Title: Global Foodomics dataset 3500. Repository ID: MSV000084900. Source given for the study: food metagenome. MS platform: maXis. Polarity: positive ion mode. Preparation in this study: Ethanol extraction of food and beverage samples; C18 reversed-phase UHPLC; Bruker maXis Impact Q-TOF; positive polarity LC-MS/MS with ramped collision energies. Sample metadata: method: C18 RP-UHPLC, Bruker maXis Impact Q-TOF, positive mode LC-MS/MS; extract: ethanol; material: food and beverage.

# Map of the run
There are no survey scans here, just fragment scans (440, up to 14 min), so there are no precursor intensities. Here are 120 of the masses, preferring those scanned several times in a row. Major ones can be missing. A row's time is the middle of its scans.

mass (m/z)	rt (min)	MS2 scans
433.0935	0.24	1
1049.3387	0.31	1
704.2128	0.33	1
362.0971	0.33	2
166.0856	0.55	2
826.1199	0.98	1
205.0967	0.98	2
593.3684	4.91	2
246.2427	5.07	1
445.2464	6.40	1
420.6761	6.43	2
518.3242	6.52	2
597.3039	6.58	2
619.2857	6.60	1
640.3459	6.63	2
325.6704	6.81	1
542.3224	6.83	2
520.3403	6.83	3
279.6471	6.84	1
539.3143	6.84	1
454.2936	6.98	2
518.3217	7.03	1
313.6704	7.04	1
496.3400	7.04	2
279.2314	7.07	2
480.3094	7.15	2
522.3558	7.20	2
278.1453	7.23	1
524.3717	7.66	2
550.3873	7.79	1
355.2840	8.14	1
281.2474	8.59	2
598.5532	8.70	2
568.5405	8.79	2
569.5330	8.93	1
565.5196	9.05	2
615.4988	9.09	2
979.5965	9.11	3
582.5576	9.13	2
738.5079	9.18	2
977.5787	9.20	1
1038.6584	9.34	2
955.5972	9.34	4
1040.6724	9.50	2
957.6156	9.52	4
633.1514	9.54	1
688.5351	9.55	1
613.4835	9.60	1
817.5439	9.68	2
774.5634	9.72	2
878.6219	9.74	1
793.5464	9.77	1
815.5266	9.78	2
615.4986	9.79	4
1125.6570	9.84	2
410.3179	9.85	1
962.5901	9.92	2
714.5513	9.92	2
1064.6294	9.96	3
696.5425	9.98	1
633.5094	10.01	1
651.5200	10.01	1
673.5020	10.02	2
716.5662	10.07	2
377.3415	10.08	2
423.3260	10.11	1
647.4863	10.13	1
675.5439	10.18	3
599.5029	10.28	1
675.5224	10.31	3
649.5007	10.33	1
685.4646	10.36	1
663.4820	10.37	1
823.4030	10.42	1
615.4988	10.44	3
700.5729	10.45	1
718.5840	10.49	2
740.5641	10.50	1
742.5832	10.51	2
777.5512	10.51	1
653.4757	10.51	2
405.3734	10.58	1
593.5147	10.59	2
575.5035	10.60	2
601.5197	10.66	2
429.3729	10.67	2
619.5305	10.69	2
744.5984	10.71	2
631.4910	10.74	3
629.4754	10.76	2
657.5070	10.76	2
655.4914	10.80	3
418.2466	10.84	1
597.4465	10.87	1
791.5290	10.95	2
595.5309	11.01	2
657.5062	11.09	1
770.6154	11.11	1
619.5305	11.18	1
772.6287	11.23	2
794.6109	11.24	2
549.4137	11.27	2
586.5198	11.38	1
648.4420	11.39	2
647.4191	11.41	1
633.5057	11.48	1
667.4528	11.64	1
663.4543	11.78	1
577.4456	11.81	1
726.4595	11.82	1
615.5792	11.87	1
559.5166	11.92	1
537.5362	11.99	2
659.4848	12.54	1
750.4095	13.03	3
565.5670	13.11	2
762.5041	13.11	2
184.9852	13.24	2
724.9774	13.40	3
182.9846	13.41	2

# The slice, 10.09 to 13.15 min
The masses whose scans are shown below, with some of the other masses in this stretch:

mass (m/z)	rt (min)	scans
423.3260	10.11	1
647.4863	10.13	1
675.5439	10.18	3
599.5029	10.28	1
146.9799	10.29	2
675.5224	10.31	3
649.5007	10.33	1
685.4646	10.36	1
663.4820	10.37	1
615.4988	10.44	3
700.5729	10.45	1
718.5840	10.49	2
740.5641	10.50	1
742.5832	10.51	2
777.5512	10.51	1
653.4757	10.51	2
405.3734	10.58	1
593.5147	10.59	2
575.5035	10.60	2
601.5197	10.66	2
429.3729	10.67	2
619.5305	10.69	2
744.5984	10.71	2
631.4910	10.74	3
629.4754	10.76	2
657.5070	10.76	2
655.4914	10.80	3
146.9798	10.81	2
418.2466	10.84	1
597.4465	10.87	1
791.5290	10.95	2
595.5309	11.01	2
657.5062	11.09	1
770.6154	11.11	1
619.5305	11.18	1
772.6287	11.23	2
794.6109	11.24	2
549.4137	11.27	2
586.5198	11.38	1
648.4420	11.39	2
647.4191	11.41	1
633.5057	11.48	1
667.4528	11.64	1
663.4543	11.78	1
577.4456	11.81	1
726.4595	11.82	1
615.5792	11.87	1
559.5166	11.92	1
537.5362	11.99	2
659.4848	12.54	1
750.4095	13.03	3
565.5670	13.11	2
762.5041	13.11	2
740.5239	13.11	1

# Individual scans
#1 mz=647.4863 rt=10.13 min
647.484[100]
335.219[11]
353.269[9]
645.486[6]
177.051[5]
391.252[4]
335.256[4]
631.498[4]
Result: Tentative composition C37H68NaO7+.
Assigned peaks:
- 647.484 precursor
- 353.269 C21H37O4+
- 335.256 C19H36NaO3+
- 335.219 C18H32NaO4+
- 177.051 C8H10NaO3+

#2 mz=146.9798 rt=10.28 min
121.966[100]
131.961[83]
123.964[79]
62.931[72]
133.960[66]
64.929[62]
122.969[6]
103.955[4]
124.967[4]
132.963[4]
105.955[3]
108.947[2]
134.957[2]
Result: Reads as inorganic or metal-containing ion.

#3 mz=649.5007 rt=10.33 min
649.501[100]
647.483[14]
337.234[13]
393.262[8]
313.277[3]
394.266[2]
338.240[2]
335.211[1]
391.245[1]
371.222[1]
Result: Tentative composition C37H70NaO7+.

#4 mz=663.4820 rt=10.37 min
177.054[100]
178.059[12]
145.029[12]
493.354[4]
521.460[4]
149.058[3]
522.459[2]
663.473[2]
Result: Ion C39H67O8+, likely [M+H]+ of C39H66O8; structure open. Likely class: Cinnamic acids and derivatives.
Assigned peaks:
- 493.354 C29H49O6+
- 177.054 C10H9O3+
Chance of each structure for C39H66O8 [M+H]+:
- 0.46 COc1cc(C=CC(=O)OCCCCCCCCCCCCCCCCCCCCCCCCCC(=O)OCC(O)CO)ccc1O
- 0.54 something else

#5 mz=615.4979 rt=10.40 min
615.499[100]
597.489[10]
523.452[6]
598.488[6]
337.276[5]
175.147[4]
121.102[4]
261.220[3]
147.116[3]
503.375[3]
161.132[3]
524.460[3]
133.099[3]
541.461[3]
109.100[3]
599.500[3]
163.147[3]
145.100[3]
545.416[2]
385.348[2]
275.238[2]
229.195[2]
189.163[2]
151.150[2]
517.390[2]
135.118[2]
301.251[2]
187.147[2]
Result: Tentative composition C39H67O5+.
Assigned peaks:
- 615.499 precursor
- 597.489 C39H65O4+ loss of H2O
- 541.461 C36H61O3+ loss of C3H6O2
- 524.460 C36H60O2+•
- 523.452 C36H59O2+ loss of C3H8O3
- 517.390 C32H53O5+ loss of C7H14
- 503.375 C31H51O5+
- 385.348 C27H45O+
- 337.276 C21H37O3+
- 301.251 C21H33O+
- 275.238 C19H31O+
- 261.220 C18H29O+
- 229.195 C17H25+
- 189.163 C14H21+
- 187.147 C14H19+
- 161.132 C12H17+
- 147.116 C11H15+
- 135.118 C10H15+
- 121.102 C9H13+
- 109.100 C8H13+

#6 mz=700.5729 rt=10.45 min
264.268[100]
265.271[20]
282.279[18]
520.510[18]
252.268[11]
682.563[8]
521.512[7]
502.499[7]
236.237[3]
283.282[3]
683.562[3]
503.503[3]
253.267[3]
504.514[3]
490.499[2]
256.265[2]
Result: HexCer 18:1;O2/16:0, C40H77NO8, [M+H]+; hexosylceramide by its class-specific fragments.
Assigned peaks:
- 682.563 C40H76NO7+ loss of H2O
- 520.510 C34H66NO2+
- 502.499 C34H64NO+
- 282.279 C18H36NO+
- 264.268 C18H34N+
- 252.268 C17H34N+

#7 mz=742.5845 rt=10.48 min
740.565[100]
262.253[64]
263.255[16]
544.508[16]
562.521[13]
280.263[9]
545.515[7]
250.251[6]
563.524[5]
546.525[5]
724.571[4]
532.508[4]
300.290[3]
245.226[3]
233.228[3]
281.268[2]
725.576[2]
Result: The ion is C42H80NO9+.

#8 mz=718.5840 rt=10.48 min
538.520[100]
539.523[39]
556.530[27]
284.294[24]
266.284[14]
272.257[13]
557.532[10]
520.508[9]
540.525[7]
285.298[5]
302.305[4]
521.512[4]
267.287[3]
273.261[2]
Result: Probably HexCer 34:0;O3, C40H79NO9, as [M+H]+.
Assigned peaks:
- 556.530 C34H70NO4+
- 538.520 C34H68NO3+
- 520.508 C34H66NO2+
- 302.305 C18H40NO2+
- 284.294 C18H38NO+
- 272.257 C16H34NO2+
- 266.284 C18H36N+

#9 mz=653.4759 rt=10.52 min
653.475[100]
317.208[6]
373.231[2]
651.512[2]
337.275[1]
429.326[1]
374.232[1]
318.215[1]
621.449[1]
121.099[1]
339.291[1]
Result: Tentative composition C39H66NaO6+.
Assigned peaks:
- 653.475 precursor
- 621.449 C38H62NaO5+ loss of CH4O
- 339.291 C21H39O3+
- 337.275 C21H37O3+
- 317.208 C18H30NaO3+

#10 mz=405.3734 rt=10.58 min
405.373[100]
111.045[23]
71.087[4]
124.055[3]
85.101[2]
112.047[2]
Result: Tentatively 5-henicosylbenzene-1,3-diol, CCCCCCCCCCCCCCCCCCCCCc1cc(O)cc(O)c1 or a related isomer (C27H48O2, [M+H]+). Likely class: Phenols.
Assigned peaks:
- 405.373 precursor
- 111.045 C6H7O2+
- 85.101 C6H13+

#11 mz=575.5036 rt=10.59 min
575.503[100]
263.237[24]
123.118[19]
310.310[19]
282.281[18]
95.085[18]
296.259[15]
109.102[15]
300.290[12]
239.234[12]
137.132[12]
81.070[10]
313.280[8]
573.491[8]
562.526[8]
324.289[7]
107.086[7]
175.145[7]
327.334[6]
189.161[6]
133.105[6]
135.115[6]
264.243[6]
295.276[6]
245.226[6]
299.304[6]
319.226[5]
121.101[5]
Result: Tentative composition C37H67O4+.

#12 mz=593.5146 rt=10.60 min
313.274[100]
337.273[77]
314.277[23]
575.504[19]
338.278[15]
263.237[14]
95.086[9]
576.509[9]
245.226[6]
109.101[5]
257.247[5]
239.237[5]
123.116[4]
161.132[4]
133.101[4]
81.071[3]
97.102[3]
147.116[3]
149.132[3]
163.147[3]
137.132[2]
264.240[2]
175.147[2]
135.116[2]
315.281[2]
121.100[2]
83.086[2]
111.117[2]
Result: Ion C37H69O5+, likely [M+H]+ of C37H68O5; structure open. Likely class: Glycerolipids.
Assigned peaks:
- 575.504 C37H67O4+ loss of H2O
- 337.273 C21H37O3+
- 313.274 C19H37O3+
- 263.237 C18H31O+
- 257.247 C16H33O2+
- 245.226 C18H29+
- 239.237 C16H31O+
- 161.132 C12H17+
- 123.116 C9H15+
- 109.101 C8H13+
- 95.086 C7H11+

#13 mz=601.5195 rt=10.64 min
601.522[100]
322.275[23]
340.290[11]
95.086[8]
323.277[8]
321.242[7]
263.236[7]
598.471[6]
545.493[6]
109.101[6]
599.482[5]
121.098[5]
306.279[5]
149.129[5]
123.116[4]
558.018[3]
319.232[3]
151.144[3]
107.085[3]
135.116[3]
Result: Tentative composition C39H69O4+. This scan alone may not settle the call.

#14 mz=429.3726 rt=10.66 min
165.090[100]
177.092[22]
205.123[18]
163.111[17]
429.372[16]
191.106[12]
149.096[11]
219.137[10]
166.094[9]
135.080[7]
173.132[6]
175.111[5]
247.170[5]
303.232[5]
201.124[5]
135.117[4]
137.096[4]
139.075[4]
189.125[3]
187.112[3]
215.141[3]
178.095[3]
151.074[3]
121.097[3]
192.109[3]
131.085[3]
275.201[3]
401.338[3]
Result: The ion is C29H49O2+. Likely class: Prenol lipids.
Assigned peaks:
- 429.372 precursor
- 303.232 C20H31O2+
- 247.170 C16H23O2+
- 219.137 C14H19O2+
- 205.123 C13H17O2+
- 191.106 C12H15O2+
- 177.092 C11H13O2+
- 175.111 C12H15O+
- 173.132 C13H17+
- 165.090 C10H13O2+
- 163.111 C11H15O+
- 149.096 C10H13O+
- 139.075 C8H11O2+
- 137.096 C9H13O+
- 135.117 C10H15+
- 135.080 C9H11O+

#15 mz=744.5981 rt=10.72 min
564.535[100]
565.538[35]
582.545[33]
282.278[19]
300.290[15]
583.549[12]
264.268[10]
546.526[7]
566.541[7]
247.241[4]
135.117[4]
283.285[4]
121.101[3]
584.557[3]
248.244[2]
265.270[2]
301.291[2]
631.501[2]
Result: [M+H]+ of HexCer 36:1;O3, C42H81NO9.
Assigned peaks:
- 582.545 C36H72NO4+
- 564.535 C36H70NO3+
- 546.526 C36H68NO2+
- 300.290 C18H38NO2+
- 282.278 C18H36NO+
- 264.268 C18H34N+
- 135.117 C10H15+

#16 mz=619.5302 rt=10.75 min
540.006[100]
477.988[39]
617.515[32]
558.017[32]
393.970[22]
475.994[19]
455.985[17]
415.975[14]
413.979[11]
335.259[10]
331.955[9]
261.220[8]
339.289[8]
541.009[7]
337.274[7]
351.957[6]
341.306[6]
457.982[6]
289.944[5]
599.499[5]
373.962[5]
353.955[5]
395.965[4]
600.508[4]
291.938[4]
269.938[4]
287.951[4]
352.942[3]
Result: Tentative composition C39H71O5+. Much of the strong signal is not assigned to this ion.

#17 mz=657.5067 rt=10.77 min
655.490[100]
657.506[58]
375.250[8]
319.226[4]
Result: The ion is C39H70NaO6+.

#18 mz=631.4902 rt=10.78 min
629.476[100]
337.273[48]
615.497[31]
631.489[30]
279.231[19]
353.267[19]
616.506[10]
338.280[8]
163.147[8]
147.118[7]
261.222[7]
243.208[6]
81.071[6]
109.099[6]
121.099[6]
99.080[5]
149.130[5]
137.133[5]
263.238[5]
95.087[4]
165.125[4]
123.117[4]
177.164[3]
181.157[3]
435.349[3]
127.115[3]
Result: The ion is C37H68NaO6+. This scan alone may not settle the call.

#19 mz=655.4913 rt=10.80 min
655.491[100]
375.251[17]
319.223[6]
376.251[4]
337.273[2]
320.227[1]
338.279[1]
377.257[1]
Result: Ion C39H68NaO6+, likely [M+Na]+ of C39H68O6; structure open.
Assigned peaks:
- 655.491 precursor
- 375.251 C21H36NaO4+
- 337.273 C21H37O3+
- 319.223 C18H32NaO3+

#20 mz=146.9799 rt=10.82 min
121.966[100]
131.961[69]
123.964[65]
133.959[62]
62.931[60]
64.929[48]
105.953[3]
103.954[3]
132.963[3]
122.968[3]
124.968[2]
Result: Reads as inorganic or metal-containing ion.

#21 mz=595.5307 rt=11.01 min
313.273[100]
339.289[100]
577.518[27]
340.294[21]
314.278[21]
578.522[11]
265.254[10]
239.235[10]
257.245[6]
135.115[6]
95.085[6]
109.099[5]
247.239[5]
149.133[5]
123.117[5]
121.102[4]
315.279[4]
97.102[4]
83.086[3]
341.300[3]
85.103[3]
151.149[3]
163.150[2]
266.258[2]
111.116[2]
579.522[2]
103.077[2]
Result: Tentative composition C37H71O5+.
Assigned peaks:
- 577.518 C37H69O4+ loss of H2O
- 339.289 C21H39O3+
- 313.273 C19H37O3+
- 149.133 C11H17+
- 123.117 C9H15+
- 121.102 C9H13+
- 95.085 C7H11+

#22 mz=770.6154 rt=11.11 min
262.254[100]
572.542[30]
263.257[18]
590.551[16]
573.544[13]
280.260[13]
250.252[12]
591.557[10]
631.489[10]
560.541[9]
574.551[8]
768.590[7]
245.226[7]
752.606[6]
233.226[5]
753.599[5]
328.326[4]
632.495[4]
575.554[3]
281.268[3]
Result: [M+H]+ of HexCer 38:2;O3, C44H83NO9.
Assigned peaks:
- 752.606 C44H82NO8+ loss of H2O
- 590.551 C38H72NO3+
- 572.542 C38H70NO2+
- 560.541 C37H70NO2+
- 262.254 C18H32N+
- 250.252 C17H32N+
- 245.226 C18H29+
- 233.226 C17H29+

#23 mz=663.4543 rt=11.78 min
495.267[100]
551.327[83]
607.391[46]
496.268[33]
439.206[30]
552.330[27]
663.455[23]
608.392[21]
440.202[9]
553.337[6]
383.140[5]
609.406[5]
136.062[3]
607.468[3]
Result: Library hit: Tris(2,4-di-tert-butylphenyl)phosphate; C42H63O4P; [M+H]+; CC(C)(C)c1ccc(OP(=O)(Oc2ccc(C(C)(C)C)cc2C(C)(C)C)Oc2ccc(C(C)(C)C)cc2C(C)(C)C)c(C(C)(C)C)c1. Belongs to Organic acids and derivatives / Organic phosphoric acids and derivatives.
Assigned peaks:
- 663.455 precursor
- 607.391 C38H56O4P+ loss of C4H8
- 551.327 C34H48O4P+
- 495.267 C30H40O4P+
- 439.206 C26H32O4P+
- 383.140 C22H24O4P+

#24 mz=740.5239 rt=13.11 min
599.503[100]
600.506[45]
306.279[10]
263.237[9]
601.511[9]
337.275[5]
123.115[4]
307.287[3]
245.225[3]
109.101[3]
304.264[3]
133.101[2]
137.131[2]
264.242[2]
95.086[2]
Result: Level 3: PE 36:4 | C41H74NO8P | [M+H]+.
Assigned peaks:
- 599.503 C39H67O4+
- 337.275 C21H37O3+
- 306.279 C20H36NO+
- 263.237 C18H31O+

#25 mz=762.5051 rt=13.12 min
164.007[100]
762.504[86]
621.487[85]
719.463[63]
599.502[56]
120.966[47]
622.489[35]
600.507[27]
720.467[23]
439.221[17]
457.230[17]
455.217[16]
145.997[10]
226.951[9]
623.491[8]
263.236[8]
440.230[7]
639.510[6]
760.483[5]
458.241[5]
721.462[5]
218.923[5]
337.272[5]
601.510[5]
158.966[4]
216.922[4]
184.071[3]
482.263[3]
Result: Comes out with scan 24, and the two masses fit one molecule, C41H74NO8P, as [M+H]+ there and [M+Na]+ here. The ion is then C41H74NNaO8P+.
Assigned peaks:
- 762.504 precursor
- 719.463 C39H69NaO8P+ loss of C2H5N
- 457.230 C21H39NaO7P+
- 439.221 C21H37NaO6P+
- 337.272 C19H38NaO3+
- 263.236 C18H31O+
- 164.007 C2H8NNaO4P+
- 145.997 C2H6NNaO3P+

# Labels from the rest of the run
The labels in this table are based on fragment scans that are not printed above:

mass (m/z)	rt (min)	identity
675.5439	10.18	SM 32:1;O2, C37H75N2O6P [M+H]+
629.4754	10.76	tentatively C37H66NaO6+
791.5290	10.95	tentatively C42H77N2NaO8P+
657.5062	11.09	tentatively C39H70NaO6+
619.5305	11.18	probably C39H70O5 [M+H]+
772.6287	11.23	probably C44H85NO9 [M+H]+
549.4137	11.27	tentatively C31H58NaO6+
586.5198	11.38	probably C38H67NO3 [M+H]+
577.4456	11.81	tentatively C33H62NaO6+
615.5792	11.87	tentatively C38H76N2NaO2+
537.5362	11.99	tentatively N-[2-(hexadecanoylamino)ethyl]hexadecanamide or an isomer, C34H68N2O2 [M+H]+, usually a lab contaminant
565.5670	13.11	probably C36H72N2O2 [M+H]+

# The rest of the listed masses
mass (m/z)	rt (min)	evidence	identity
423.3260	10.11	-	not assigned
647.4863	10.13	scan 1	tentatively C37H68NaO7+
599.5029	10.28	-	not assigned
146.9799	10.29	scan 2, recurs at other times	probably an inorganic or metal-containing ion (perhaps background, or a peak's tail)
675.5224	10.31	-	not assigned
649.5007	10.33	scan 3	tentatively C37H70NaO7+
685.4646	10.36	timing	probably [M+Na]+ of the molecule that gives 663.4820 (C39H66O8)
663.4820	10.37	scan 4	probably C39H66O8 [M+H]+
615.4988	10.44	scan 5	tentatively C39H67O5+
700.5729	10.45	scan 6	HexCer 18:1;O2/16:0, C40H77NO8 [M+H]+
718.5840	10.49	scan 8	likely HexCer 34:0;O3, C40H79NO9 [M+H]+
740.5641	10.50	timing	probably [M+Na]+ of the molecule that gives 718.5840 (likely HexCer 34:0;O3)
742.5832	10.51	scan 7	probably C42H80NO9+
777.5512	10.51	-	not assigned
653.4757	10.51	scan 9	tentatively C39H66NaO6+
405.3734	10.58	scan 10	tentatively 5-henicosylbenzene-1,3-diol or an isomer, C27H48O2 [M+H]+
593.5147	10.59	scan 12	probably C37H68O5 [M+H]+
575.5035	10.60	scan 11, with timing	probably [M+H-H2O]+ of the molecule that gives 593.5147 (C37H68O5)
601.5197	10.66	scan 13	tentatively C39H69O4+
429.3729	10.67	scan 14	C29H49O2+
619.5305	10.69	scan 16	tentatively C39H71O5+ (the spectrum may be mixed)
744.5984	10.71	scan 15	HexCer 36:1;O3, C42H81NO9 [M+H]+
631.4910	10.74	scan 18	probably C37H68NaO6+
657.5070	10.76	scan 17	probably C39H70NaO6+
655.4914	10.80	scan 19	probably C39H68O6 [M+Na]+
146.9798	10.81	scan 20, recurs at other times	probably an inorganic or metal-containing ion (perhaps background, or a peak's tail)
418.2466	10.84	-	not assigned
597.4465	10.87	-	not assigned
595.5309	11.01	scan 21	tentatively C37H71O5+
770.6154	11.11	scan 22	HexCer 38:2;O3, C44H83NO9 [M+H]+
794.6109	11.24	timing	probably [M+Na]+ of the molecule that gives 772.6287 (C44H85NO9)
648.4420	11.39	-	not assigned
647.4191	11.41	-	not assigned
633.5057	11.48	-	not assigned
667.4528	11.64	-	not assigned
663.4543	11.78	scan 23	putatively Tris(2,4-di-tert-butylphenyl)phosphate, C42H63O4P [M+H]+, usually a lab contaminant
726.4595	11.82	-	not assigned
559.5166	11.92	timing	probably [M+Na]+ of the molecule that gives 537.5362 (tentatively N-[2-(hexadecanoylamino)ethyl]hexadecanamide or an isomer), usually a lab contaminant
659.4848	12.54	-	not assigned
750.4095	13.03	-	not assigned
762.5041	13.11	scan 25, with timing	probably [M+Na]+ of the molecule that gives 740.5239 (PE 36:4)
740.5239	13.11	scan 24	PE 36:4, C41H74NO8P [M+H]+

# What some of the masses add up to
- At 10.37 min, 2 masses probably come from one molecule, C39H66O8: 663.4820 [M+H]+ and 685.4646 [M+Na]+.
- At 10.49 min, 2 masses probably come from one molecule, likely HexCer 34:0;O3 (C40H79NO9): 718.5840 [M+H]+ and 740.5641 [M+Na]+.
- At 10.59 min, 2 masses probably come from one molecule, C37H68O5: 593.5147 [M+H]+ and 575.5035 [M+H-H2O]+.
- At 11.23 min, 2 masses probably come from one molecule, C44H85NO9: 772.6287 [M+H]+ and 794.6109 [M+Na]+.
- At 11.99 min, 2 masses probably come from one molecule, tentatively N-[2-(hexadecanoylamino)ethyl]hexadecanamide or an isomer (C34H68N2O2), usually a lab contaminant: 537.5362 [M+H]+ and 559.5166 [M+Na]+.
- At 13.11 min, 2 masses probably come from one molecule, PE 36:4 (C41H74NO8P): 740.5239 [M+H]+ and 762.5041 [M+Na]+.